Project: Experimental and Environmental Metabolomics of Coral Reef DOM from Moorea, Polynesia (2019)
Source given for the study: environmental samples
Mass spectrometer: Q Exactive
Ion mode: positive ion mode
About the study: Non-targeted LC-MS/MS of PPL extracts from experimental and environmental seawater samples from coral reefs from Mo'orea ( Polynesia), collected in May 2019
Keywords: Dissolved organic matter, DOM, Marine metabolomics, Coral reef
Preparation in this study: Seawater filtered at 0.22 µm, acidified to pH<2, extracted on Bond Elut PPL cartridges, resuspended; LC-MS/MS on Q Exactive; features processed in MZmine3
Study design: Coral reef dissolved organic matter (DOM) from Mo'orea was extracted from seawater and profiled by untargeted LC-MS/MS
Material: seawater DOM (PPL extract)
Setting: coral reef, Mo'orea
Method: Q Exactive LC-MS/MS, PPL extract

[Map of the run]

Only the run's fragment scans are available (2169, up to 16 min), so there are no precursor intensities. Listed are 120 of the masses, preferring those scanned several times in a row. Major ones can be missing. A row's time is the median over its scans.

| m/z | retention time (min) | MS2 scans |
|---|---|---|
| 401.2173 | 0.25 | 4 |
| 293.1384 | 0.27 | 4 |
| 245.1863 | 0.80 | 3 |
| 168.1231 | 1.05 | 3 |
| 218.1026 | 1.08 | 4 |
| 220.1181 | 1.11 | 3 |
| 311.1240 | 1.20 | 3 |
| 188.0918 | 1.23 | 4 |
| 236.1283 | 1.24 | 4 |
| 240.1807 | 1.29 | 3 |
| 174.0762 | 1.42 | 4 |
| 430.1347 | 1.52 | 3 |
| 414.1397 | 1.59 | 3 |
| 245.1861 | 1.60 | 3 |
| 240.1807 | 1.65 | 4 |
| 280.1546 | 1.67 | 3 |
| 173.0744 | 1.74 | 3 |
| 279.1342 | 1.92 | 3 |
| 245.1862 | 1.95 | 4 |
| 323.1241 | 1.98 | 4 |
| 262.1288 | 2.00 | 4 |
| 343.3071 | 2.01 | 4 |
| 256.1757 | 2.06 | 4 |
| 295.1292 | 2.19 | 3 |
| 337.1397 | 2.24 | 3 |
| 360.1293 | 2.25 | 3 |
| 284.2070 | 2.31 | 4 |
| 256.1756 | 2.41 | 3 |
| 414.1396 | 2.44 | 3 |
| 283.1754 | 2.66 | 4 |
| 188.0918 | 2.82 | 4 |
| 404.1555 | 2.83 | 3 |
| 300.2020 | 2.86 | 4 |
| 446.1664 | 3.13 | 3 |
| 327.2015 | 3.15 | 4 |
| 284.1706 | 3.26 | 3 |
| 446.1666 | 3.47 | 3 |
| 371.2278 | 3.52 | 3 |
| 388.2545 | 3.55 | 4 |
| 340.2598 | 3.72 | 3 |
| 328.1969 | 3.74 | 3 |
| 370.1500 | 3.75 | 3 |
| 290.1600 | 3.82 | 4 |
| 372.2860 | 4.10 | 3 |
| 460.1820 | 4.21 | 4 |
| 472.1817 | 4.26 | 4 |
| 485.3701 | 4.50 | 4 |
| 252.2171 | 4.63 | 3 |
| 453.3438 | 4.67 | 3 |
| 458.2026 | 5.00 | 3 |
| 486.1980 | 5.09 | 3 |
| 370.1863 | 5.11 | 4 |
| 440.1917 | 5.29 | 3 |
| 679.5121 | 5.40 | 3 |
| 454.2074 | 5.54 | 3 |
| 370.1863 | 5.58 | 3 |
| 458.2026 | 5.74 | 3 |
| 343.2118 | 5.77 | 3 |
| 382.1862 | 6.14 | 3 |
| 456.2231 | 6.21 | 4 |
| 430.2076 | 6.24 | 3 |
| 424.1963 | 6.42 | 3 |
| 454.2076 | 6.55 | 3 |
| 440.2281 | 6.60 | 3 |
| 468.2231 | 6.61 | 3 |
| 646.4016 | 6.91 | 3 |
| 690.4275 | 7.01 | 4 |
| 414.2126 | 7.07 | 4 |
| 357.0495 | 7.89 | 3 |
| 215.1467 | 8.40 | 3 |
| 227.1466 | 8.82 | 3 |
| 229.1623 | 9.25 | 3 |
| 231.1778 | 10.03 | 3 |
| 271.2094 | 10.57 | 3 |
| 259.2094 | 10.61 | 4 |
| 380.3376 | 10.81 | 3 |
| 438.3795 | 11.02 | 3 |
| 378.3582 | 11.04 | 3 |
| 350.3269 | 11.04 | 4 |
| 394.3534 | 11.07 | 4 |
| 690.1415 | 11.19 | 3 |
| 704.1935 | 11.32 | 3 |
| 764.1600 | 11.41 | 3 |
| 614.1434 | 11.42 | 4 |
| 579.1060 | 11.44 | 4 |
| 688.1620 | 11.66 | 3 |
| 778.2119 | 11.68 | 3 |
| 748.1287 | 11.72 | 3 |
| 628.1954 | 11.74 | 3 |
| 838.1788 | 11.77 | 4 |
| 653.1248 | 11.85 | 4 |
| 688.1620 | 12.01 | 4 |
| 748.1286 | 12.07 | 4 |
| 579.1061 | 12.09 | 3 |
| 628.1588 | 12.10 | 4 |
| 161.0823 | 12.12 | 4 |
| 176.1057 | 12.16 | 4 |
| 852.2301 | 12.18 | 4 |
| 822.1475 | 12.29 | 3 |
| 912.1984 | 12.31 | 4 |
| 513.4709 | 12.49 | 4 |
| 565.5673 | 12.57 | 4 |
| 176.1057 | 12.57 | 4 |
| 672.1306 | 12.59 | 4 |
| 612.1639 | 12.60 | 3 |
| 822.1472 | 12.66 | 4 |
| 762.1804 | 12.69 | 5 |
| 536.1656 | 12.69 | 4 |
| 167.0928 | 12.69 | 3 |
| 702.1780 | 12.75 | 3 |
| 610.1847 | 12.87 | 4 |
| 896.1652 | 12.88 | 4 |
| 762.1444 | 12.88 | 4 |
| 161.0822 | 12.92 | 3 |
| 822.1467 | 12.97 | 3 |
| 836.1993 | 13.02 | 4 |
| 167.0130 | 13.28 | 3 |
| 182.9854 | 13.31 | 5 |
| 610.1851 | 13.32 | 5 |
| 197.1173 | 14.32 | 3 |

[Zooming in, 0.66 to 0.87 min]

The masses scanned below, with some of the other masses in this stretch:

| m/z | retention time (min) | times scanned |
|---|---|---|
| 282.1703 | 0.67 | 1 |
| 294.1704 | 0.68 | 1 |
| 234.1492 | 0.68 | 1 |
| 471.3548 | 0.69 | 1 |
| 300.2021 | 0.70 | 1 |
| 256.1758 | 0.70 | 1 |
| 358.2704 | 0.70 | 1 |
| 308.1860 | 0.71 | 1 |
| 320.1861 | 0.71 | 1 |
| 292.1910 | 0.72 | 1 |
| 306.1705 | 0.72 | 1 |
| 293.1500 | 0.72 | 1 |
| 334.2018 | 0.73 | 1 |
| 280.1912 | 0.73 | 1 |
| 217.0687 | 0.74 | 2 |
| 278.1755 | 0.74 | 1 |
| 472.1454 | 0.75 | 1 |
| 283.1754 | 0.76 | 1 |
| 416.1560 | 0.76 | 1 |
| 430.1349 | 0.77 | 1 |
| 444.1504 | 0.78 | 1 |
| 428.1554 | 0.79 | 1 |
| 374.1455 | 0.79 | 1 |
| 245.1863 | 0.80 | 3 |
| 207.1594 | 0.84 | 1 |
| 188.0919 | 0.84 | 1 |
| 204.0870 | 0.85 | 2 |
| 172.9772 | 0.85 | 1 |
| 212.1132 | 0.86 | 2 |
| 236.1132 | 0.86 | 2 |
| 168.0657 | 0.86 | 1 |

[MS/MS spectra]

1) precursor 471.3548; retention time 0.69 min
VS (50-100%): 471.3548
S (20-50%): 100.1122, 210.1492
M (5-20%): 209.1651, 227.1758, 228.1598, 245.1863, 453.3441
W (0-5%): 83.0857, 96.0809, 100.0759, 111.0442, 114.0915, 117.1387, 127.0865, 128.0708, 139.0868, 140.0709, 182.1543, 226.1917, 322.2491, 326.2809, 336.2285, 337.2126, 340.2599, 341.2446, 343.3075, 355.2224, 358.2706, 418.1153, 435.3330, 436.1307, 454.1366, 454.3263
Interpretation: Tentatively NCCCCCCNC(=O)CCCCC(=O)NCCCCCCNC(=O)CCCCC(=O)O or a related isomer (C24H46N4O5, [M+H]+).
Chance of each structure for C24H46N4O5 [M+H]+:
- NCCCCCCNC(=O)CCCCC(=O)NCCCCCCNC(=O)CCCCC(=O)O, p=23%
- something else, p=77%
Assigned peaks:
- 471.3548 C24H47N4O5+ precursor
- 453.3441 C24H45N4O4+ (loss of H2O)
- 435.3330 C24H43N4O3+ (loss of 2 H2O)
- 358.2706 C18H36N3O4+
- 343.3075 C18H39N4O2+
- 341.2446 C18H33N2O4+
- 326.2809 C18H36N3O2+
- 322.2491 C18H32N3O2+
- 245.1863 C12H25N2O3+
- 228.1598 C12H22NO3+
- 227.1758 C12H23N2O2+
- 226.1917 C12H24N3O+
- 210.1492 C12H20NO2+
- 209.1651 C12H21N2O+
- 182.1543 C11H20NO+
- 140.0709 C7H10NO2+
- 128.0708 C6H10NO2+
- 117.1387 C6H17N2+
- 114.0915 C6H12NO+
- 111.0442 C6H7O2+
- 100.1122 C6H14N+
- 96.0809 C6H10N+
- 83.0857 C6H11+

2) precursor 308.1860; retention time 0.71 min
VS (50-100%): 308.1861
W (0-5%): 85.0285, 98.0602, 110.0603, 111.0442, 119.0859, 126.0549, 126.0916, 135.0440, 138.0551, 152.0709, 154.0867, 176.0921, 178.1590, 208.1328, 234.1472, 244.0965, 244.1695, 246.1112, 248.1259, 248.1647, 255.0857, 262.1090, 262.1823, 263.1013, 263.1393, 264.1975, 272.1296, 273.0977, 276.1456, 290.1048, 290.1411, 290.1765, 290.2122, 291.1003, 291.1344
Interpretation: Ion formula C17H26NO4+; adduct and structure open. A better scan would help confirm this.

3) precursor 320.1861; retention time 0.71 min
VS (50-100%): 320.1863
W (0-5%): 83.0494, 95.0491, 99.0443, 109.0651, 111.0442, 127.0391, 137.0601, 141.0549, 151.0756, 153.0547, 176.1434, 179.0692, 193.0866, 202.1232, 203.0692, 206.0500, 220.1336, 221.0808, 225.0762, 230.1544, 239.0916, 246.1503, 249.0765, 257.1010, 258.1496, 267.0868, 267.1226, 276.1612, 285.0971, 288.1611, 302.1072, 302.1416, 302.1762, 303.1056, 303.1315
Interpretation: Best ion formula, uncertain: C18H26NO4+. A better scan would help confirm this.
Assigned peaks:
- 320.1863 C18H26NO4+ precursor
- 302.1762 C18H24NO3+ (loss of H2O)
- 258.1496 C16H20NO2+ (loss of C2H6O2)
- 230.1544 C15H20NO+ (loss of C3H6O3)
- 221.0808 C12H13O4+ (loss of C6H13N)
- 220.1336 C13H18NO2+
- 202.1232 C13H16NO+
- 193.0866 C11H13O3+
- 176.1434 C12H18N+
- 153.0547 C8H9O3+
- 151.0756 C9H11O2+
- 141.0549 C7H9O3+
- 137.0601 C8H9O2+
- 127.0391 C6H7O3+
- 111.0442 C6H7O2+
- 109.0651 C7H9O+
- 99.0443 C5H7O2+
- 95.0491 C6H7O+
- 83.0494 C5H7O+

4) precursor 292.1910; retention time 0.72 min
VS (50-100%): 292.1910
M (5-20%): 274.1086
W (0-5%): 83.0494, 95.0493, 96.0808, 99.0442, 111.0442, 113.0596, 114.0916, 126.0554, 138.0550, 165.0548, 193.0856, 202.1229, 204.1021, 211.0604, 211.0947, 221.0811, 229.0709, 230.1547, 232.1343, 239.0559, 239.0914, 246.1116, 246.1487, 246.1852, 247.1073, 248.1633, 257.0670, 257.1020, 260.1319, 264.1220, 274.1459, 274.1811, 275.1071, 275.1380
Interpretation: Best ion formula, uncertain: C17H26NO3+. A better scan would help confirm this.

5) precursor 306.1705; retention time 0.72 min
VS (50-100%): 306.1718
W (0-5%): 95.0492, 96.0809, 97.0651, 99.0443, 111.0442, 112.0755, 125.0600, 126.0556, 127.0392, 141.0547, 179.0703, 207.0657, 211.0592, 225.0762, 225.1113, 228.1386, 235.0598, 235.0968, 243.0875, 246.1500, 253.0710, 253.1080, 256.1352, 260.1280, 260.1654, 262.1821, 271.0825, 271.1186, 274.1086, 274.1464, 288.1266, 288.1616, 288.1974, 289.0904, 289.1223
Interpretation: Ion formula C17H24NO4+; adduct and structure open.

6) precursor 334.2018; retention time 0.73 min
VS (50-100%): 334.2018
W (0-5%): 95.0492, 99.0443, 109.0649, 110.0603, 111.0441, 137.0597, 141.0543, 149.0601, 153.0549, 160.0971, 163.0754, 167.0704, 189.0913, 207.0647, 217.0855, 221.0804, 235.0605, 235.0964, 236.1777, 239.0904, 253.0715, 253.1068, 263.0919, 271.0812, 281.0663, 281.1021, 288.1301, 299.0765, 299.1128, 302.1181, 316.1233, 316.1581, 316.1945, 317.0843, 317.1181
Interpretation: Best ion formula, uncertain: C19H28NO4+. A better scan would help confirm this.

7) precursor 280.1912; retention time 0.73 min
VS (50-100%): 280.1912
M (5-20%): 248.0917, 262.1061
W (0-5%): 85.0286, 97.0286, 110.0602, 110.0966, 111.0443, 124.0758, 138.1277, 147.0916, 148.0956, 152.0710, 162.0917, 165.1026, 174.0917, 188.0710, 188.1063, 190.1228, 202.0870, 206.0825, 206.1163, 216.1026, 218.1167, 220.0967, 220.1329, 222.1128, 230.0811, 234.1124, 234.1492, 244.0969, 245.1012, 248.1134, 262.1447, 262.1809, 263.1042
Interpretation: Ion formula C16H26NO3+; adduct and structure open. A better scan would help confirm this.

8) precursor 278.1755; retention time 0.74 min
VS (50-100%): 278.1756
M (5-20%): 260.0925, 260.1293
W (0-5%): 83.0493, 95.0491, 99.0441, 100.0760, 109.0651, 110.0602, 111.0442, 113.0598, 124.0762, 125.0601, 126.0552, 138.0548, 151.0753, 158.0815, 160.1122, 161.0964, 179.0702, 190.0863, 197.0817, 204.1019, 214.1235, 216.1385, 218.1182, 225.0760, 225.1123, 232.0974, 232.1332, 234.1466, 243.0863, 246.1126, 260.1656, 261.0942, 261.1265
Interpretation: Best ion formula, uncertain: C16H24NO3+.
Assigned peaks:
- 278.1756 C16H24NO3+ precursor
- 260.1656 C16H22NO2+ (loss of H2O)
- 232.1332 C14H18NO2+ (loss of C2H6O)
- 218.1182 C13H16NO2+ (loss of C3H8O)
- 216.1385 C14H18NO+ (loss of C2H6O2)
- 214.1235 C14H16NO+
- 204.1019 C12H14NO2+ (loss of C4H10O)
- 190.0863 C11H12NO2+ (loss of C5H12O)
- 179.0702 C10H11O3+ (loss of C6H13N)
- 161.0964 C11H13O+
- 160.1122 C11H14N+
- 158.0815 C7H12NO3+
- 151.0753 C9H11O2+
- 138.0548 C7H8NO2+
- 126.0552 C6H8NO2+
- 125.0601 C7H9O2+
- 124.0762 C7H10NO+
- 113.0598 C6H9O2+
- 111.0442 C6H7O2+
- 110.0602 C6H8NO+
- 109.0651 C7H9O+
- 100.0760 C5H10NO+
- 99.0441 C5H7O2+
- 95.0491 C6H7O+
- 83.0493 C5H7O+

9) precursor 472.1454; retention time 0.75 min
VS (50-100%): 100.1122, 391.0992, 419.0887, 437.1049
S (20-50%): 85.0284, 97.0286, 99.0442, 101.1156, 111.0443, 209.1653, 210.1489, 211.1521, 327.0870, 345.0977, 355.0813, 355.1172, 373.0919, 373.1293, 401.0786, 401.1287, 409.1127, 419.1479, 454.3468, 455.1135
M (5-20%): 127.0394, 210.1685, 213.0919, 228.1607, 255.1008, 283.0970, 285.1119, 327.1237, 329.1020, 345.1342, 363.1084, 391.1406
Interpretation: Best ion formula, uncertain: C20H26NO12+.
Assigned peaks:
- 409.1127 C19H21O10+ (loss of CH5NO2)
- 373.0919 C19H17O8+
- 363.1084 C18H19O8+
- 355.0813 C19H15O7+
- 345.1342 C19H21O6+
- 345.0977 C18H17O7+
- 329.1020 C18H17O6+
- 327.1237 C19H19O5+
- 327.0870 C18H15O6+
- 285.1119 C17H17O4+
- 283.0970 C17H15O4+
- 213.0919 C14H13O2+
- 210.1489 C12H20NO2+
- 127.0394 C6H7O3+
- 111.0443 C6H7O2+
- 99.0442 C5H7O2+
- 97.0286 C5H5O2+
- 85.0284 C4H5O2+

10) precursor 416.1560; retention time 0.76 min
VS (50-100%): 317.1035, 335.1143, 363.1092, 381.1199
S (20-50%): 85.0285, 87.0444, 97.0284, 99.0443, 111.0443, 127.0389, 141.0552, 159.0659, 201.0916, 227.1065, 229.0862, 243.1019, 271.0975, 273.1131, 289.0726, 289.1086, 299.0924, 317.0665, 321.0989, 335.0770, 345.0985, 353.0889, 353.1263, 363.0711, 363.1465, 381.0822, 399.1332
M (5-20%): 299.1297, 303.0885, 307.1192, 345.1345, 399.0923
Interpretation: Likely formula C18H22O10 ([M+NH4]+, ion C18H26NO10+).
Assigned peaks:
- 363.1092 C18H19O8+ (loss of 2 H2O + NH3)
- 345.0985 C18H17O7+
- 335.0770 C16H15O8+
- 317.1035 C17H17O6+
- 317.0665 C16H13O7+
- 299.0924 C17H15O5+
- 273.1131 C16H17O4+
- 271.0975 C16H15O4+
- 243.1019 C15H15O3+
- 227.1065 C15H15O2+
- 201.0916 C13H13O2+
- 159.0659 C7H11O4+
- 141.0552 C7H9O3+
- 127.0389 C6H7O3+
- 111.0443 C6H7O2+
- 99.0443 C5H7O2+
- 97.0284 C5H5O2+
- 87.0444 C4H7O2+
- 85.0285 C4H5O2+

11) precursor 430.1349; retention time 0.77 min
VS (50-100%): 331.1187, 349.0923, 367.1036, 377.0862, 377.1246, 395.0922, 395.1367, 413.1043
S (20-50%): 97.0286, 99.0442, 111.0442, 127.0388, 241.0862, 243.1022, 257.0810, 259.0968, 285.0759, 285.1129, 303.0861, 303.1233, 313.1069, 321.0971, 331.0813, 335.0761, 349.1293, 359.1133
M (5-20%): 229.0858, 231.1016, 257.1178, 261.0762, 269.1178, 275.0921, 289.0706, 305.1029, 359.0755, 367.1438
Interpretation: Likely formula C18H20O11 ([M+NH4]+, ion C18H24NO11+).
Assigned peaks:
- 377.0862 C18H17O9+ (loss of 2 H2O + NH3)
- 367.1036 C17H19O9+ (loss of CH5NO2)
- 359.0755 C18H15O8+
- 349.0923 C17H17O8+
- 335.0761 C16H15O8+
- 331.0813 C17H15O7+
- 321.0971 C16H17O7+
- 305.1029 C16H17O6+
- 303.1233 C17H19O5+
- 303.0861 C16H15O6+
- 289.0706 C15H13O6+
- 285.1129 C17H17O4+
- 285.0759 C16H13O5+
- 275.0921 C15H15O5+
- 269.1178 C17H17O3+
- 261.0762 C14H13O5+
- 259.0968 C15H15O4+
- 257.1178 C16H17O3+
- 257.0810 C15H13O4+
- 243.1022 C15H15O3+
- 241.0862 C15H13O3+
- 231.1016 C14H15O3+
- 229.0858 C14H13O3+
- 127.0388 C6H7O3+
- 111.0442 C6H7O2+
- 99.0442 C5H7O2+
- 97.0286 C5H5O2+

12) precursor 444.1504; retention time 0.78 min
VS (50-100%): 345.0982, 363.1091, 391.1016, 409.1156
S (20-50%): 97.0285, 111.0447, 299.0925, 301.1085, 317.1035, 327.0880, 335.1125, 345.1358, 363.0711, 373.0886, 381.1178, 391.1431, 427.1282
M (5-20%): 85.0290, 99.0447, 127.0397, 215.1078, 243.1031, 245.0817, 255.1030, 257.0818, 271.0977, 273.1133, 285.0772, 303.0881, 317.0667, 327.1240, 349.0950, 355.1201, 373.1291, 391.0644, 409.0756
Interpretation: Likely formula C19H22O11 ([M+NH4]+, ion C19H26NO11+).
Assigned peaks:
- 391.1016 C19H19O9+ (loss of 2 H2O + NH3)
- 381.1178 C18H21O9+ (loss of CH5NO2)
- 363.1091 C18H19O8+
- 363.0711 C17H15O9+
- 345.0982 C18H17O7+
- 335.1125 C17H19O7+
- 317.1035 C17H17O6+
- 317.0667 C16H13O7+
- 301.1085 C17H17O5+
- 299.0925 C17H15O5+
- 285.0772 C16H13O5+
- 273.1133 C16H17O4+
- 271.0977 C16H15O4+
- 245.0817 C14H13O4+
- 215.1078 C14H15O2+
- 127.0397 C6H7O3+
- 111.0447 C6H7O2+
- 99.0447 C5H7O2+
- 97.0285 C5H5O2+
- 85.0290 C4H5O2+

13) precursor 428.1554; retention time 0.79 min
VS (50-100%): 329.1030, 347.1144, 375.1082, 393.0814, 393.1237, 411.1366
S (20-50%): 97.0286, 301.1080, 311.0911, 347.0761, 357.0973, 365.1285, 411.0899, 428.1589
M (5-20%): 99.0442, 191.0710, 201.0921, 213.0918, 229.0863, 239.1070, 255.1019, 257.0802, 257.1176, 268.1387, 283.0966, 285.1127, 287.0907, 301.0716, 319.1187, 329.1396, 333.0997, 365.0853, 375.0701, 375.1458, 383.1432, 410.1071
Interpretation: Likely formula C19H22O10 ([M+NH4]+, ion C19H26NO10+).
Assigned peaks:
- 428.1589 C19H26NO10+ precursor
- 375.1082 C19H19O8+ (loss of 2 H2O + NH3)
- 357.0973 C19H17O7+
- 347.0761 C17H15O8+
- 329.1030 C18H17O6+
- 319.1187 C17H19O6+
- 311.0911 C18H15O5+
- 301.1080 C17H17O5+
- 301.0716 C16H13O6+
- 287.0907 C16H15O5+
- 285.1127 C17H17O4+
- 283.0966 C17H15O4+
- 257.1176 C16H17O3+
- 255.1019 C16H15O3+
- 239.1070 C16H15O2+
- 229.0863 C14H13O3+
- 213.0918 C14H13O2+
- 201.0921 C13H13O2+
- 191.0710 C11H11O3+
- 99.0442 C5H7O2+
- 97.0286 C5H5O2+

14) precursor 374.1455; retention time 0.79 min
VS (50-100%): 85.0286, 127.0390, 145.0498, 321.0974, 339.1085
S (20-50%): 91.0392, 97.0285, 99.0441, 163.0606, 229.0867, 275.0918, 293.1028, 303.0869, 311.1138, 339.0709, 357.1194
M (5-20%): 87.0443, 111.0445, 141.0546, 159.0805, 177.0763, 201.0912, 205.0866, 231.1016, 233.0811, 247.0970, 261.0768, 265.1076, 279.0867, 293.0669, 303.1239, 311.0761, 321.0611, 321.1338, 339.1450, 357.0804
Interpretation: Best ion formula, uncertain: C16H24NO9+.
Assigned peaks:
- 357.1194 C16H21O9+ (loss of NH3)
- 339.1085 C16H19O8+ (loss of H2O + NH3)
- 321.0974 C16H17O7+ (loss of 2 H2O + NH3)
- 311.1138 C15H19O7+ (loss of CH5NO2)
- 311.0761 C14H15O8+
- 303.0869 C16H15O6+
- 293.1028 C15H17O6+
- 293.0669 C14H13O7+
- 279.0867 C14H15O6+
- 275.0918 C15H15O5+
- 265.1076 C14H17O5+
- 261.0768 C14H13O5+
- 247.0970 C14H15O4+
- 233.0811 C13H13O4+
- 231.1016 C14H15O3+
- 229.0867 C14H13O3+
- 205.0866 C12H13O3+
- 201.0912 C13H13O2+
- 177.0763 C7H13O5+
- 163.0606 C6H11O5+
- 159.0805 C11H11O+
- 145.0498 C6H9O4+
- 141.0546 C7H9O3+
- 127.0390 C6H7O3+
- 111.0445 C6H7O2+
- 99.0441 C5H7O2+
- 97.0285 C5H5O2+
- 91.0392 C3H7O3+
- 87.0443 C4H7O2+
- 85.0286 C4H5O2+

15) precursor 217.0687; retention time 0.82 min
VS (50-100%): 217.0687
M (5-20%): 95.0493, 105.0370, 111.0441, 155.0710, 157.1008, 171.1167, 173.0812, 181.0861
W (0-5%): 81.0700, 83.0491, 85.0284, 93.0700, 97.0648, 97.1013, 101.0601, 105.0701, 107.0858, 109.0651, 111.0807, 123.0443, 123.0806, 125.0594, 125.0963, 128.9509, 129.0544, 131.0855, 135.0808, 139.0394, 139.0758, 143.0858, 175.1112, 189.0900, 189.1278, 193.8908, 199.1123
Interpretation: Best ion formula, uncertain: C7H14NaO6+. A better scan would help confirm this.

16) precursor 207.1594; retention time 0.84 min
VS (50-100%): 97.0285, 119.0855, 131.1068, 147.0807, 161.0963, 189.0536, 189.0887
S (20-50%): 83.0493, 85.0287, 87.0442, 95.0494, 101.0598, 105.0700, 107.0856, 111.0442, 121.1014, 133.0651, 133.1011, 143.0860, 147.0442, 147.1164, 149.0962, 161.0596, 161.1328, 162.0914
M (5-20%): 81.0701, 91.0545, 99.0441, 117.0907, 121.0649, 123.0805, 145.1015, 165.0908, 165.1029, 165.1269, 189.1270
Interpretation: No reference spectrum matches. Formula: undetermined. Low-mass fragments fit 131.1068 C7H15O2+, 117.0907 C6H13O2+.

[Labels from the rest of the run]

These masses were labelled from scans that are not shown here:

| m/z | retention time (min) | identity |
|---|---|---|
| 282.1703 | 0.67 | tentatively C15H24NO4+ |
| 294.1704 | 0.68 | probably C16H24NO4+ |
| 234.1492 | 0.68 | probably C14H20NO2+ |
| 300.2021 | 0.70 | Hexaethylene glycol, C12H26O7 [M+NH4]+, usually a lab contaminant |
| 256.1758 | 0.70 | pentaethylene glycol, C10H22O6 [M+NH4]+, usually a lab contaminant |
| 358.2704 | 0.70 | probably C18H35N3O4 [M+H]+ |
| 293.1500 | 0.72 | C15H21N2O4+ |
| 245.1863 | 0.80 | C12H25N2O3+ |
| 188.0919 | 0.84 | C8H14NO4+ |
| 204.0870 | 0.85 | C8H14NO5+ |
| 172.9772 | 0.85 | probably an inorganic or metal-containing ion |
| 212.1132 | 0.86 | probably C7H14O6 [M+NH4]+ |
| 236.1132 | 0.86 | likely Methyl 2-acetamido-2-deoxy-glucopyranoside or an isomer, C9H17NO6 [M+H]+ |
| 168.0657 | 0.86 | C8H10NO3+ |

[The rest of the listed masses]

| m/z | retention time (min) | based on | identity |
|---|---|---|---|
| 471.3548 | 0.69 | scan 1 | tentatively NCCCCCCNC(=O)CCCCC(=O)NCCCCCCNC(=O)CCCCC(=O)O or an isomer, C24H46N4O5 [M+H]+, usually a lab contaminant |
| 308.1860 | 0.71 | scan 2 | probably C17H26NO4+ |
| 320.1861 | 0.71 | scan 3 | tentatively C18H26NO4+ |
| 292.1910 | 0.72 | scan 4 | tentatively C17H26NO3+ |
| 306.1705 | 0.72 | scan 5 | probably C17H24NO4+ |
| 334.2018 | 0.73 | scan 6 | tentatively C19H28NO4+ |
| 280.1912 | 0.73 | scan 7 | probably C16H26NO3+ |
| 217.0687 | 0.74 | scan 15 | tentatively C7H14NaO6+ |
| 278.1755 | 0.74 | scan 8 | tentatively C16H24NO3+ |
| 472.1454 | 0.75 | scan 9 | tentatively C20H26NO12+ |
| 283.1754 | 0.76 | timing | probably [M+H]+ of the molecule that gives 300.2021 (Hexaethylene glycol), usually a lab contaminant |
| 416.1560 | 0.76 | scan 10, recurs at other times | probably C18H22O10 [M+NH4]+ (perhaps background, or a peak's tail) |
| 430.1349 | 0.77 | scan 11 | probably C18H20O11 [M+NH4]+ |
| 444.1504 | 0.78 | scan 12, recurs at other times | probably C19H22O11 [M+NH4]+ (perhaps background, or a peak's tail) |
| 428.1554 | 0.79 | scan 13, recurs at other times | probably C19H22O10 [M+NH4]+ (perhaps background, or a peak's tail) |
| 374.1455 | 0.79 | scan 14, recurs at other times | tentatively C16H24NO9+ (perhaps background, or a peak's tail) |
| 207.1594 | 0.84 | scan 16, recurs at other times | not assigned (perhaps background, or a peak's tail) |

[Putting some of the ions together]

- At 0.70 min, 2 masses probably come from one molecule, Hexaethylene glycol (C12H26O7), usually a lab contaminant: 300.2021 [M+NH4]+ and 283.1754 [M+H]+.